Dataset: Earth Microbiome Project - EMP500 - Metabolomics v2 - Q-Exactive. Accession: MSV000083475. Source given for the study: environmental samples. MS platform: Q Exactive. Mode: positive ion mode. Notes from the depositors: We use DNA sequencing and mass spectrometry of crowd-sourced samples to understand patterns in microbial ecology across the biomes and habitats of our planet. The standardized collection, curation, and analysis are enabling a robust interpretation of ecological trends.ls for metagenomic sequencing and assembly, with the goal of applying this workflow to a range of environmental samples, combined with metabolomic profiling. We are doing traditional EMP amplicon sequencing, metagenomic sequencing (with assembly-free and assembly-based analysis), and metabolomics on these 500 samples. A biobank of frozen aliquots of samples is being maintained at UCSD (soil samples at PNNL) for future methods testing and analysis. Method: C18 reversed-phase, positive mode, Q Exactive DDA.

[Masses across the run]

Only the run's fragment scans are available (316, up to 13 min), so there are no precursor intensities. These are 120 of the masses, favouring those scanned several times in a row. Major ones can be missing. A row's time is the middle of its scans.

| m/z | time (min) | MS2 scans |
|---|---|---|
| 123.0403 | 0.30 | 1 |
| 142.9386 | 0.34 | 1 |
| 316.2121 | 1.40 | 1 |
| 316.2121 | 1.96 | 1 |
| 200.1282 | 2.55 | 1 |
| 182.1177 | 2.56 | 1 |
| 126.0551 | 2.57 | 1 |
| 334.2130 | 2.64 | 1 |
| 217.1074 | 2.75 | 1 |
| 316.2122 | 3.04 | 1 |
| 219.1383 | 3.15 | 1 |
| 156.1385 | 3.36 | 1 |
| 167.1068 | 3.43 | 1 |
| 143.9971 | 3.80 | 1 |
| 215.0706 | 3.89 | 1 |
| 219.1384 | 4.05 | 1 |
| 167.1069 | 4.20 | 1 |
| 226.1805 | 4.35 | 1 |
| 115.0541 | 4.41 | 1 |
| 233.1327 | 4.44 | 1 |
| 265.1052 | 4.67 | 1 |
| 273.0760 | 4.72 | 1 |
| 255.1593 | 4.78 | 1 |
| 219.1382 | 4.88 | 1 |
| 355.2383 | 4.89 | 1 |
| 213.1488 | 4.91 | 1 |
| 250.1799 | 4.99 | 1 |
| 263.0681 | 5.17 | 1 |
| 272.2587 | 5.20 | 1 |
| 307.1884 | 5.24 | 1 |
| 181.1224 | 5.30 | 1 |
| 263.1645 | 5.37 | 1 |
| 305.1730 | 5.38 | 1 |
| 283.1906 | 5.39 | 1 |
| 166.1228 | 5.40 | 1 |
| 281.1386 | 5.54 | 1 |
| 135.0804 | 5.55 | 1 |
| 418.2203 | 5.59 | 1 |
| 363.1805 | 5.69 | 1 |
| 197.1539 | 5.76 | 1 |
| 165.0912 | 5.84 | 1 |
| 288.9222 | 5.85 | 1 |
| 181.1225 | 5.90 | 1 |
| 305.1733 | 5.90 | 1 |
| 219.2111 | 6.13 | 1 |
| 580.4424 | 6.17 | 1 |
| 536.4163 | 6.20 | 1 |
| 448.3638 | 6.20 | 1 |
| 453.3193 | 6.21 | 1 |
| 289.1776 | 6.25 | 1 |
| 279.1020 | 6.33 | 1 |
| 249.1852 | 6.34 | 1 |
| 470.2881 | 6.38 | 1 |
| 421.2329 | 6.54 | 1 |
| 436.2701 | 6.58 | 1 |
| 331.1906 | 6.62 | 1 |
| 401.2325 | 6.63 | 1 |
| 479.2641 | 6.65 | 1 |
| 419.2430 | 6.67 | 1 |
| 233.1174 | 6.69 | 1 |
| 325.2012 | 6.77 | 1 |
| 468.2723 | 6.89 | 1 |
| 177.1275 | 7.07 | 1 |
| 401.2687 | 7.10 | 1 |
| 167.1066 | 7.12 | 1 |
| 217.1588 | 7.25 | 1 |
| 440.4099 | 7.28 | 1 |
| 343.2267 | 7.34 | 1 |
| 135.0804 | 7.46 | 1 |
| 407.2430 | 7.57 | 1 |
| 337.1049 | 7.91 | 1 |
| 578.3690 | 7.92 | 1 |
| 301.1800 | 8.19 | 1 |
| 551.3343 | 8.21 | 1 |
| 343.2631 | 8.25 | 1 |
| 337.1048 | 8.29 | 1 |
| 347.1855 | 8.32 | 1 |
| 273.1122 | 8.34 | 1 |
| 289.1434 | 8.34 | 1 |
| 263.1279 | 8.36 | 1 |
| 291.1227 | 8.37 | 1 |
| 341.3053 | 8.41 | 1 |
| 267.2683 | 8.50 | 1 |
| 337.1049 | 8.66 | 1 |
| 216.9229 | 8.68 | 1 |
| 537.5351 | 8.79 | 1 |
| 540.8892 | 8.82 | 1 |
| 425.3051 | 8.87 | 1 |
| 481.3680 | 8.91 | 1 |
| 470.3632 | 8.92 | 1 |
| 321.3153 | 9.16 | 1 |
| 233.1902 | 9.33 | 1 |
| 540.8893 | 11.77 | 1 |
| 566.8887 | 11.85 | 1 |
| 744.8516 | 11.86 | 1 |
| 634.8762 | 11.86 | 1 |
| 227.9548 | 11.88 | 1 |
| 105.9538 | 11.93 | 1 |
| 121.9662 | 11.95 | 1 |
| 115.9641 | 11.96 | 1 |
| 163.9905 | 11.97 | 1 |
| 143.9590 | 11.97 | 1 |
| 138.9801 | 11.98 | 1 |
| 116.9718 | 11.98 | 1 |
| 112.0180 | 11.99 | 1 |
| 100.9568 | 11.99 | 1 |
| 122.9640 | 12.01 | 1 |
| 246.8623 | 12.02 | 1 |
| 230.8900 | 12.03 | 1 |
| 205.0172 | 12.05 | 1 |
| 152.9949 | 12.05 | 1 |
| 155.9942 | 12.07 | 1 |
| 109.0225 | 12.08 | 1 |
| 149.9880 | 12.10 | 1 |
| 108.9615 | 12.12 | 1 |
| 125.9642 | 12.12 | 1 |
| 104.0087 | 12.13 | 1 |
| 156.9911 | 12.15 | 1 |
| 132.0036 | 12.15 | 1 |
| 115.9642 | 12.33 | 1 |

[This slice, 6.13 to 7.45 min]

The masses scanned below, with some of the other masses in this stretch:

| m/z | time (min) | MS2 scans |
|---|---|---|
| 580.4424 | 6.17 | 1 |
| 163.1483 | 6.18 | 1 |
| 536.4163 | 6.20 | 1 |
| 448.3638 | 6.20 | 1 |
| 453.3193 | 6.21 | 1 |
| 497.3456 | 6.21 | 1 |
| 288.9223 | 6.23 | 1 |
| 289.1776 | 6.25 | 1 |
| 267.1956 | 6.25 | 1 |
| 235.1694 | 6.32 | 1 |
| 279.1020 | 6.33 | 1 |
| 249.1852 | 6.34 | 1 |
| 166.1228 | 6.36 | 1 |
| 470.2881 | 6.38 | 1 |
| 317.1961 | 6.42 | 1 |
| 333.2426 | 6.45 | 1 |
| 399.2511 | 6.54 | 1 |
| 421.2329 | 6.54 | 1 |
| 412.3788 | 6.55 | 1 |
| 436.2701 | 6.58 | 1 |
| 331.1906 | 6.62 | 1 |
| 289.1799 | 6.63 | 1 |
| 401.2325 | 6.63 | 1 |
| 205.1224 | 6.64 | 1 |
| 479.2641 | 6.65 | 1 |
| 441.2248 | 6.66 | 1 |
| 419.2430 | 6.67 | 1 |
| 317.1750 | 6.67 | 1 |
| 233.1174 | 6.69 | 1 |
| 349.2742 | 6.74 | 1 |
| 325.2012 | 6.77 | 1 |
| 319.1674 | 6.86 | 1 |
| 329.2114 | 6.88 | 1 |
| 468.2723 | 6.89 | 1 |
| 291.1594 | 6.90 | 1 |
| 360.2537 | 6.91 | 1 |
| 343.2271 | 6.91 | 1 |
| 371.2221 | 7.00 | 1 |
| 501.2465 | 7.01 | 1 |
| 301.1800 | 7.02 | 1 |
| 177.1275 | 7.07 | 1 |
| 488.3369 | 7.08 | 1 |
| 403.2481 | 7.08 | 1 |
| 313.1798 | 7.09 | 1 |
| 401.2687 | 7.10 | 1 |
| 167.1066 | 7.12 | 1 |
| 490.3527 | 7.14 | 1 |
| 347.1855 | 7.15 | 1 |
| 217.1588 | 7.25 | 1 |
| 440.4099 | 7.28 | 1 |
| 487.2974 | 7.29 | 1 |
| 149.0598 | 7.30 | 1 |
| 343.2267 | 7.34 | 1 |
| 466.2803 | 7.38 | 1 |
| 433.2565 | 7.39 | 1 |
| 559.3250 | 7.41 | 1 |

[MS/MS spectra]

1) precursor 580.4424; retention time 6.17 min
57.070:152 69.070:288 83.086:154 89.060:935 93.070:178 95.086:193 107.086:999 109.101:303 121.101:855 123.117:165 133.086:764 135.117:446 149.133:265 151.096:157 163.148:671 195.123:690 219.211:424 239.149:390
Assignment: Likely formula C30H58O9 ([M+NH4]+, ion C30H62NO9+). Confidence 0.72.
Peak formulas, by exact mass:
- 239.149 = C10H23O6+
- 219.211 = C16H27+
- 195.123 = C8H19O5+
- 163.148 = C12H19+
- 151.096 = C6H15O4+
- 149.133 = C11H17+
- 135.117 = C10H15+
- 133.086 = C6H13O3+
- 123.117 = C9H15+
- 121.101 = C9H13+
- 109.101 = C8H13+
- 107.086 = C8H11+
- 95.086 = C7H11+
- 93.070 = C7H9+
- 89.060 = C4H9O2+
- 83.086 = C6H11+
- 69.070 = C5H9+
- 57.070 = C4H9+

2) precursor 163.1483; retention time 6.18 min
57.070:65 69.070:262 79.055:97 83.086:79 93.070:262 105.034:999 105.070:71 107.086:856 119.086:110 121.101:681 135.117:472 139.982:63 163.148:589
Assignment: Composition C12H19+; not identified further. Confidence 0.99.
Peak formulas, by exact mass:
- 163.148 = C12H19+ (precursor)
- 135.117 = C10H15+ (C2H4 lost)
- 121.101 = C9H13+ (C3H6 lost)
- 119.086 = C9H11+ (C3H8 lost)
- 107.086 = C8H11+ (C4H8 lost)
- 105.070 = C8H9+ (C4H10 lost)
- 93.070 = C7H9+ (C5H10 lost)
- 83.086 = C6H11+ (C6H8 lost)
- 79.055 = C6H7+ (C6H12 lost)
- 69.070 = C5H9+ (C7H10 lost)
- 57.070 = C4H9+

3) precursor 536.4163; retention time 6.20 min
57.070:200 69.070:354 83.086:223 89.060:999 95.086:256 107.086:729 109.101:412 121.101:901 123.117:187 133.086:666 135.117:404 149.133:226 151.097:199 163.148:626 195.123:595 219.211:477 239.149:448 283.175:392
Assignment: Likely formula C28H54O8 ([M+NH4]+, ion C28H58NO8+). Confidence 0.76.
Peak formulas, by exact mass:
- 283.175 = C12H27O7+
- 239.149 = C10H23O6+
- 219.211 = C16H27+
- 195.123 = C8H19O5+
- 163.148 = C12H19+
- 151.097 = C6H15O4+
- 149.133 = C11H17+
- 135.117 = C10H15+
- 123.117 = C9H15+
- 121.101 = C9H13+
- 109.101 = C8H13+
- 107.086 = C8H11+
- 95.086 = C7H11+
- 83.086 = C6H11+
- 69.070 = C5H9+
- 57.070 = C4H9+

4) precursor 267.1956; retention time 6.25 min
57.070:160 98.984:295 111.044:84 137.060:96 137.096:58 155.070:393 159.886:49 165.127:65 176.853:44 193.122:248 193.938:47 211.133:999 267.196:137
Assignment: Likely formula C16H26O3 ([M+H]+, ion C16H27O3+). Confidence 0.87.
Peak formulas, by exact mass:
- 267.196 = C16H27O3+ (precursor)
- 211.133 = C12H19O3+ (C4H8 lost)
- 193.122 = C12H17O2+ (C4H10O lost)
- 165.127 = C11H17O+
- 155.070 = C8H11O3+
- 137.096 = C9H13O+
- 137.060 = C8H9O2+
- 111.044 = C6H7O2+
- 57.070 = C4H9+

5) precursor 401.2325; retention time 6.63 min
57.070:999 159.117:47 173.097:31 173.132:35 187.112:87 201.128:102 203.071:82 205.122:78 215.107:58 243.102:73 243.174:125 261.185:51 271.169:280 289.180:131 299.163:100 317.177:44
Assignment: Likely formula C24H32O5 ([M+H]+, ion C24H33O5+). Confidence 0.75.
Peak formulas, by exact mass:
- 299.163 = C19H23O3+
- 289.180 = C18H25O3+
- 271.169 = C18H23O2+
- 261.185 = C17H25O2+
- 243.174 = C17H23O+
- 243.102 = C15H15O3+
- 215.107 = C14H15O2+
- 205.122 = C13H17O2+
- 203.071 = C12H11O3+
- 201.128 = C14H17O+
- 187.112 = C13H15O+
- 159.117 = C12H15+
- 57.070 = C4H9+

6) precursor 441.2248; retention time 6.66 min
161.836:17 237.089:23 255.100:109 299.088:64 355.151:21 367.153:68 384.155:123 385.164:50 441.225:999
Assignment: Composition C24H34NaO6+; not identified further. This ion alone may not settle the call. Confidence 0.94.
Peak formulas, by exact mass:
- 441.225 = C24H34NaO6+ (precursor)
- 384.155 = C20H25NaO6+•
- 367.153 = C20H24NaO5+ (C4H10O lost)
- 355.151 = C19H24NaO5+ (C5H10O lost)
- 299.088 = C15H16NaO5+
- 255.100 = C14H16NaO3+
- 237.089 = C14H14NaO2+

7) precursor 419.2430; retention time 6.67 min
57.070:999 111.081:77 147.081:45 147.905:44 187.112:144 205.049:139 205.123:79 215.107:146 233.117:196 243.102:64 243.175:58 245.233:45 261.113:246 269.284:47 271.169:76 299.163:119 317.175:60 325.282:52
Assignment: Likely formula C24H34O6 ([M+H]+, ion C24H35O6+). Confidence 0.71.
Peak formulas, by exact mass:
- 317.175 = C19H25O4+
- 299.163 = C19H23O3+
- 271.169 = C18H23O2+
- 261.113 = C15H17O4+
- 243.175 = C17H23O+
- 243.102 = C15H15O3+
- 233.117 = C14H17O3+
- 215.107 = C14H15O2+
- 205.123 = C13H17O2+
- 205.049 = C11H9O4+
- 187.112 = C13H15O+
- 111.081 = C7H11O+
- 57.070 = C4H9+

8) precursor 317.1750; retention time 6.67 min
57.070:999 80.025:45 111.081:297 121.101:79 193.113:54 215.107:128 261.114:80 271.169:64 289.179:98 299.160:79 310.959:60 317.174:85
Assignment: Composition C19H25O4+; not identified further. Confidence 0.98.
Peak formulas, by exact mass:
- 317.174 = C19H25O4+ (precursor)
- 289.179 = C18H25O3+ (CO lost)
- 271.169 = C18H23O2+ (CH2O2 lost)
- 215.107 = C14H15O2+
- 121.101 = C9H13+
- 111.081 = C7H11O+
- 57.070 = C4H9+

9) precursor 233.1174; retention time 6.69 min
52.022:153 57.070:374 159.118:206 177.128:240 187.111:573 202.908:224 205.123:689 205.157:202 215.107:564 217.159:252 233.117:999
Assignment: Composition C14H17O3+; not identified further. Confidence 0.99.
Peak formulas, by exact mass:
- 233.117 = C14H17O3+ (precursor)
- 215.107 = C14H15O2+ (H2O lost)
- 205.123 = C13H17O2+ (CO lost)
- 187.111 = C13H15O+ (CH2O2 lost)
- 177.128 = C12H17O+ (C2O2 lost)
- 57.070 = C4H9+

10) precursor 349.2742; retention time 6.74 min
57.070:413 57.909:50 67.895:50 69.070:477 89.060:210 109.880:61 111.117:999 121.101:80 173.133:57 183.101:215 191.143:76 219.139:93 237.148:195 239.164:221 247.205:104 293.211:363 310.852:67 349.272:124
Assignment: Likely formula C22H36O3 ([M+H]+, ion C22H37O3+). Confidence 0.86.
Peak formulas, by exact mass:
- 349.272 = C22H37O3+ (precursor)
- 293.211 = C18H29O3+ (C4H8 lost)
- 247.205 = C17H27O+
- 239.164 = C14H23O3+
- 237.148 = C14H21O3+
- 191.143 = C13H19O+
- 183.101 = C10H15O3+
- 173.133 = C13H17+
- 121.101 = C9H13+
- 111.117 = C8H15+
- 69.070 = C5H9+
- 57.070 = C4H9+

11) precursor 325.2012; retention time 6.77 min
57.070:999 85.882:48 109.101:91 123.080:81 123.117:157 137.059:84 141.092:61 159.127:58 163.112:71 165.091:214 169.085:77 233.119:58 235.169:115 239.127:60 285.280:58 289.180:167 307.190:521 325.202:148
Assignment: Composition C18H29O5+; not identified further. Confidence 1.00.
Peak formulas, by exact mass:
- 325.202 = C18H29O5+ (precursor)
- 307.190 = C18H27O4+ (H2O lost)
- 289.180 = C18H25O3+ (2 H2O lost)
- 239.127 = C13H19O4+ (C5H10O lost)
- 235.169 = C15H23O2+ (C3H6O3 lost)
- 169.085 = C9H13O3+
- 165.091 = C10H13O2+
- 163.112 = C11H15O+
- 141.092 = C8H13O2+
- 137.059 = C8H9O2+
- 123.117 = C9H15+
- 123.080 = C8H11O+
- 109.101 = C8H13+
- 57.070 = C4H9+

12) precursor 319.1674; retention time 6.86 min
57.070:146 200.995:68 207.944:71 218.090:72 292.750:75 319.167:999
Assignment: Best ion formula, uncertain: C20H24NaO2+. This ion alone may not settle the call.

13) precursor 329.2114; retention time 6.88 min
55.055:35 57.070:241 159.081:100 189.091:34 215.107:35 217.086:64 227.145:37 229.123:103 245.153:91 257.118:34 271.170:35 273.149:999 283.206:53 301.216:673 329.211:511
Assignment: Composition C21H29O3+; not identified further. Confidence 1.00.
Peak formulas, by exact mass:
- 329.211 = C21H29O3+ (precursor)
- 301.216 = C20H29O2+ (CO lost)
- 283.206 = C20H27O+ (CH2O2 lost)
- 273.149 = C17H21O3+ (C4H8 lost)
- 245.153 = C16H21O2+ (C5H8O lost)
- 229.123 = C15H17O2+
- 217.086 = C13H13O3+
- 159.081 = C11H11O+
- 57.070 = C4H9+

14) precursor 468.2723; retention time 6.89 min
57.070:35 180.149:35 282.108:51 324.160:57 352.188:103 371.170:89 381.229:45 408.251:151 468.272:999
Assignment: Precursor loses C2H4O2 to 408.251. By mass alone: 57.070 C4H9+.

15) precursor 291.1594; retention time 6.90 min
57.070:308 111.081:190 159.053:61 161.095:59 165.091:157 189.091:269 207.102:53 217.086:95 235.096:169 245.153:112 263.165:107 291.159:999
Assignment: Likely formula C17H22O4 ([M+H]+, ion C17H23O4+). Confidence 0.79.
Peak formulas, by exact mass:
- 291.159 = C17H23O4+ (precursor)
- 263.165 = C16H23O3+ (CO lost)
- 245.153 = C16H21O2+ (CH2O2 lost)
- 235.096 = C13H15O4+ (C4H8 lost)
- 217.086 = C13H13O3+ (C4H10O lost)
- 207.102 = C12H15O3+ (C5H8O lost)
- 189.091 = C12H13O2+
- 165.091 = C10H13O2+
- 161.095 = C11H13O+
- 111.081 = C7H11O+
- 57.070 = C4H9+

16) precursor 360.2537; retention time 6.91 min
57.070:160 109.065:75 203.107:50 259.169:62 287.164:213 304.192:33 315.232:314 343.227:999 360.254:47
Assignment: Composition C22H34NO3+; not identified further. Confidence 1.00.
Peak formulas, by exact mass:
- 360.254 = C22H34NO3+ (precursor)
- 343.227 = C22H31O3+ (NH3 lost)
- 315.232 = C21H31O2+ (CH3NO lost)
- 287.164 = C18H23O3+ (C4H11N lost)
- 259.169 = C17H23O2+
- 203.107 = C13H15O2+
- 109.065 = C7H9O+
- 57.070 = C4H9+

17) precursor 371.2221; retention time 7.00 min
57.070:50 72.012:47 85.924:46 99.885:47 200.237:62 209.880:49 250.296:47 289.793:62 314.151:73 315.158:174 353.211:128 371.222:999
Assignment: Best ion formula, uncertain: C23H31O4+. Confidence 0.77.
Peak formulas, by exact mass:
- 371.222 = C23H31O4+ (precursor)
- 353.211 = C23H29O3+ (H2O lost)
- 315.158 = C19H23O4+ (C4H8 lost)
- 314.151 = C19H22O4+•
- 57.070 = C4H9+

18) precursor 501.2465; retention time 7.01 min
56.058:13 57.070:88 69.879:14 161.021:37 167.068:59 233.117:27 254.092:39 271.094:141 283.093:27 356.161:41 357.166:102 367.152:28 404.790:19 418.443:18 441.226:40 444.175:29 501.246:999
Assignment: Likely formula C26H38O8 ([M+Na]+, ion C26H38NaO8+). Confidence 0.96.
Peak formulas, by exact mass:
- 501.246 = C26H38NaO8+ (precursor)
- 444.175 = C22H29NaO8+•
- 441.226 = C24H34NaO6+ (C2H4O2 lost)
- 367.152 = C20H24NaO5+
- 357.166 = C19H26NaO5+
- 356.161 = C19H25NaO5+•
- 283.093 = C15H16NaO4+
- 271.094 = C14H16NaO4+
- 254.092 = C14H15NaO3+•
- 233.117 = C14H17O3+
- 167.068 = C7H12NaO3+
- 161.021 = C7H6NaO3+
- 57.070 = C4H9+

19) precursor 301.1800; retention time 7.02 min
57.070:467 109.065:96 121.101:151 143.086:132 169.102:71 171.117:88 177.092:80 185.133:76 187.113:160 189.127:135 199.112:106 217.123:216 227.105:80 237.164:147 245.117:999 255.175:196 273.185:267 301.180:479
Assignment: Composition C19H25O3+; not identified further. Confidence 1.00.
Peak formulas, by exact mass:
- 301.180 = C19H25O3+ (precursor)
- 273.185 = C18H25O2+ (CO lost)
- 255.175 = C18H23O+ (CH2O2 lost)
- 245.117 = C15H17O3+ (C4H8 lost)
- 237.164 = C18H21+ (CH2O2 + H2O lost)
- 217.123 = C14H17O2+ (C5H8O lost)
- 199.112 = C14H15O+
- 189.127 = C13H17O+
- 187.113 = C13H15O+
- 185.133 = C14H17+
- 171.117 = C13H15+
- 169.102 = C13H13+
- 143.086 = C11H11+
- 121.101 = C9H13+
- 109.065 = C7H9O+
- 57.070 = C4H9+

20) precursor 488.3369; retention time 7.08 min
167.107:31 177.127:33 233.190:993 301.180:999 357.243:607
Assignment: Best ion formula, uncertain: C29H46NO5+. Confidence 0.90. Likely class: Benzene and substituted derivatives.
Peak formulas, by exact mass:
- 357.243 = C23H33O3+
- 301.180 = C19H25O3+
- 233.190 = C16H25O+

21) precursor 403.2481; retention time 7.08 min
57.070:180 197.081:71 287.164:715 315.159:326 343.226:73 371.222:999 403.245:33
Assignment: Likely formula C24H34O5 ([M+H]+, ion C24H35O5+). Confidence 0.94.
Peak formulas, by exact mass:
- 403.245 = C24H35O5+ (precursor)
- 371.222 = C23H31O4+ (CH4O lost)
- 343.226 = C22H31O3+ (C2H4O2 lost)
- 315.159 = C19H23O4+ (C5H12O lost)
- 287.164 = C18H23O3+
- 197.081 = C10H13O4+
- 57.070 = C4H9+

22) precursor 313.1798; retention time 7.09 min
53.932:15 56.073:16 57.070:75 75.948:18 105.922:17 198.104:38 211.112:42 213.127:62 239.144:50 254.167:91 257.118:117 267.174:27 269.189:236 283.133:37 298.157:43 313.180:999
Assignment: Composition C20H25O3+; not identified further. Confidence 1.00.
Peak formulas, by exact mass:
- 313.180 = C20H25O3+ (precursor)
- 298.157 = C19H22O3+•
- 283.133 = C18H19O3+ (C2H6 lost)
- 269.189 = C19H25O+ (CO2 lost)
- 267.174 = C19H23O+ (CH2O2 lost)
- 257.118 = C16H17O3+ (C4H8 lost)
- 254.167 = C18H22O+•
- 239.144 = C17H19O+ (C3H6O2 lost)
- 213.127 = C15H17O+
- 211.112 = C15H15O+
- 198.104 = C14H14O+•
- 57.070 = C4H9+

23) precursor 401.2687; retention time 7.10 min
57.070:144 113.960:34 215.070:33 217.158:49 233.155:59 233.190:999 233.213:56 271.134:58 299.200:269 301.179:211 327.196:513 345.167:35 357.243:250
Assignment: Likely formula C25H36O4 ([M+H]+, ion C25H37O4+). Confidence 0.86.
Peak formulas, by exact mass:
- 357.243 = C23H33O3+ (C2H4O lost)
- 327.196 = C21H27O3+ (C4H10O lost)
- 301.179 = C19H25O3+
- 299.200 = C20H27O2+
- 233.190 = C16H25O+
- 217.158 = C15H21O+
- 57.070 = C4H9+

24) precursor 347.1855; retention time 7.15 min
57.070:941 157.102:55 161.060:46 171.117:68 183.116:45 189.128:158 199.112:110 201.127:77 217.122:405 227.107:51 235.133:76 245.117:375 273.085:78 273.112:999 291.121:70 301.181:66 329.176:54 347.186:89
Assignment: Composition C20H27O5+; not identified further. Confidence 1.00.
Peak formulas, by exact mass:
- 347.186 = C20H27O5+ (precursor)
- 301.181 = C19H25O3+ (CH2O2 lost)
- 273.112 = C16H17O4+ (C4H10O lost)
- 245.117 = C15H17O3+
- 235.133 = C14H19O3+
- 227.107 = C15H15O2+
- 217.122 = C14H17O2+
- 201.127 = C14H17O+
- 199.112 = C14H15O+
- 189.128 = C13H17O+
- 183.116 = C14H15+
- 171.117 = C13H15+
- 161.060 = C10H9O2+
- 157.102 = C12H13+
- 57.070 = C4H9+

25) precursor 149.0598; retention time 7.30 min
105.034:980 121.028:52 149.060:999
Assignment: Composition C9H9O2+; not identified further. Confidence 0.98.
Peak formulas, by exact mass:
- 149.060 = C9H9O2+ (precursor)
- 121.028 = C7H5O2+ (C2H4 lost)
- 105.034 = C7H5O+ (C2H4O lost)
Structure candidates, most likely first:
- 2-Hydroxyethyl benzoate, O=C(OCCO)c1ccccc1 as [M+H-H2O]+: 22%
- Vinyl benzoate, C=COC(=O)c1ccccc1 as [M+H]+: 5%
- Cinnamic acid, O=C(O)C=Cc1ccccc1 as [M+H]+: 4%
- other: 69%

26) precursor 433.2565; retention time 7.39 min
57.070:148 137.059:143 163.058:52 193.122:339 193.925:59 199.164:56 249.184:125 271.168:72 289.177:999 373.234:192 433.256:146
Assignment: Best ion formula, uncertain: C23H38NaO6+. Confidence 0.61.
Peak formulas, by exact mass:
- 433.256 = C23H38NaO6+ (precursor)
- 373.234 = C21H34NaO4+ (C2H4O2 lost)
- 289.177 = C16H26NaO3+
- 271.168 = C16H24NaO2+
- 249.184 = C16H25O2+
- 193.122 = C12H17O2+
- 137.059 = C8H9O2+
- 57.070 = C4H9+

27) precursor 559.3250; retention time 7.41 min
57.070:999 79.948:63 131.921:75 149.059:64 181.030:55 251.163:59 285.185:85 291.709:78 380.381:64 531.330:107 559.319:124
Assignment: Precursor loses CO to 531.330. By mass alone: 57.070 C4H9+.

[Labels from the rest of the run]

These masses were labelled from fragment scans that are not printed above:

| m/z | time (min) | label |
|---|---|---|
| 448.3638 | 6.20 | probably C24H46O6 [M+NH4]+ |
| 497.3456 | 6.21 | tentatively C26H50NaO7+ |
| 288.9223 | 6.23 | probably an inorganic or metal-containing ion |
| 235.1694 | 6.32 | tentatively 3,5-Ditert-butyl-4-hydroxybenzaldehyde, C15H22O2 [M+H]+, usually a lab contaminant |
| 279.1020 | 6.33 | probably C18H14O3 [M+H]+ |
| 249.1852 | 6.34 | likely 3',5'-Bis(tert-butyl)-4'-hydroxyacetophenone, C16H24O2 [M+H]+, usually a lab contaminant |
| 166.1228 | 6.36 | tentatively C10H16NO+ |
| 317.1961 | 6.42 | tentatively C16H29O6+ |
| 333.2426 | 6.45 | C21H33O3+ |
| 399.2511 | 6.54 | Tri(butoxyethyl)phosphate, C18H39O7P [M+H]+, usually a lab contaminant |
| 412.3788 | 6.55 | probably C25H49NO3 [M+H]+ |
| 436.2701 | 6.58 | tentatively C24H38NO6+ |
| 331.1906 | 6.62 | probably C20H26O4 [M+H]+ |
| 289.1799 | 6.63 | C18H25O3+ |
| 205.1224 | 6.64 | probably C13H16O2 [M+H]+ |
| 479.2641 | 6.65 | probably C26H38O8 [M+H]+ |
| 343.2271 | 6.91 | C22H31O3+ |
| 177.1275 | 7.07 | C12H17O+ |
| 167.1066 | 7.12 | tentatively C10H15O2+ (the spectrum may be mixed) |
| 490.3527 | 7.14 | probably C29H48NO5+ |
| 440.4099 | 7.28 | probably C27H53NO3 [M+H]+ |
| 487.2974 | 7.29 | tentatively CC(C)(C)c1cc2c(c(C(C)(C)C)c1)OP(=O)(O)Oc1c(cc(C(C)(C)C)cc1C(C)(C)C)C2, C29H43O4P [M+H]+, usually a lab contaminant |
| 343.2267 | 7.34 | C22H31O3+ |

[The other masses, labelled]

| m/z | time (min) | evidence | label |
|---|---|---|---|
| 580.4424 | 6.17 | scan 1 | probably C30H58O9 [M+NH4]+ |
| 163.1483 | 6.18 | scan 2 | C12H19+ |
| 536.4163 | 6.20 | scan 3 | probably C28H54O8 [M+NH4]+ |
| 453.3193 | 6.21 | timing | probably [M+Na]+ of the molecule that gives 448.3638 (C24H46O6) |
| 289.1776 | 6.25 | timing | probably [M+Na]+ of the molecule that gives 267.1956 (C16H26O3) |
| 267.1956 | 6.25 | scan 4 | probably C16H26O3 [M+H]+ |
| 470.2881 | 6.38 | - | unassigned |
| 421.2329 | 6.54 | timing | probably [M+Na]+ of the molecule that gives 399.2511 (Tri(butoxyethyl)phosphate), usually a lab contaminant |
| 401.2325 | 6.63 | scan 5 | probably C24H32O5 [M+H]+ |
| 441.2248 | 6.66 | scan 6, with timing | probably [M+Na]+ of the molecule that gives 419.2430 (C24H34O6) |
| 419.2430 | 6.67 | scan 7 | probably C24H34O6 [M+H]+ |
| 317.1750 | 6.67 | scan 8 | C19H25O4+ |
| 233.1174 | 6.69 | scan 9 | C14H17O3+ |
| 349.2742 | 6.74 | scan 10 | probably C22H36O3 [M+H]+ |
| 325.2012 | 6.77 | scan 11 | C18H29O5+ |
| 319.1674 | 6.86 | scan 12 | tentatively C20H24NaO2+ |
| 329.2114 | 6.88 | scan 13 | C21H29O3+ |
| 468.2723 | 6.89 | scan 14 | unassigned |
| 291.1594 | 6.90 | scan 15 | probably C17H22O4 [M+H]+ |
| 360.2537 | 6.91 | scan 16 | C22H34NO3+ |
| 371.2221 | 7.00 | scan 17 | tentatively C23H31O4+ |
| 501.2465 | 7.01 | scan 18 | probably C26H38O8 [M+Na]+ |
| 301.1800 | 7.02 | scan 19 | C19H25O3+ |
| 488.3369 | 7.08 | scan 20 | tentatively C29H46NO5+ |
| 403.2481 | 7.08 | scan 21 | probably C24H34O5 [M+H]+ |
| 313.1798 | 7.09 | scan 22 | C20H25O3+ |
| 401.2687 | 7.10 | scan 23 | probably C25H36O4 [M+H]+ |
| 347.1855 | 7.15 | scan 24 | C20H27O5+ |
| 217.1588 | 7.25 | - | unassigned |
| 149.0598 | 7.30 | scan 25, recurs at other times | C9H9O2+ (perhaps background, or a peak's tail) |
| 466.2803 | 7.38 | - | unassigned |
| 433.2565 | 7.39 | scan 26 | tentatively C23H38NaO6+ |
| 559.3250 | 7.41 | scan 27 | unassigned |

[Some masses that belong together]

- At 6.20 min, 2 masses probably come from one molecule, C24H46O6: 448.3638 [M+NH4]+ and 453.3193 [M+Na]+.
- At 6.25 min, 2 masses probably come from one molecule, C16H26O3: 267.1956 [M+H]+ and 289.1776 [M+Na]+.
- At 6.54 min, 2 masses probably come from one molecule, Tri(butoxyethyl)phosphate (C18H39O7P), usually a lab contaminant: 399.2511 [M+H]+ and 421.2329 [M+Na]+.
- At 6.67 min, 2 masses probably come from one molecule, C24H34O6: 419.2430 [M+H]+ and 441.2248 [M+Na]+.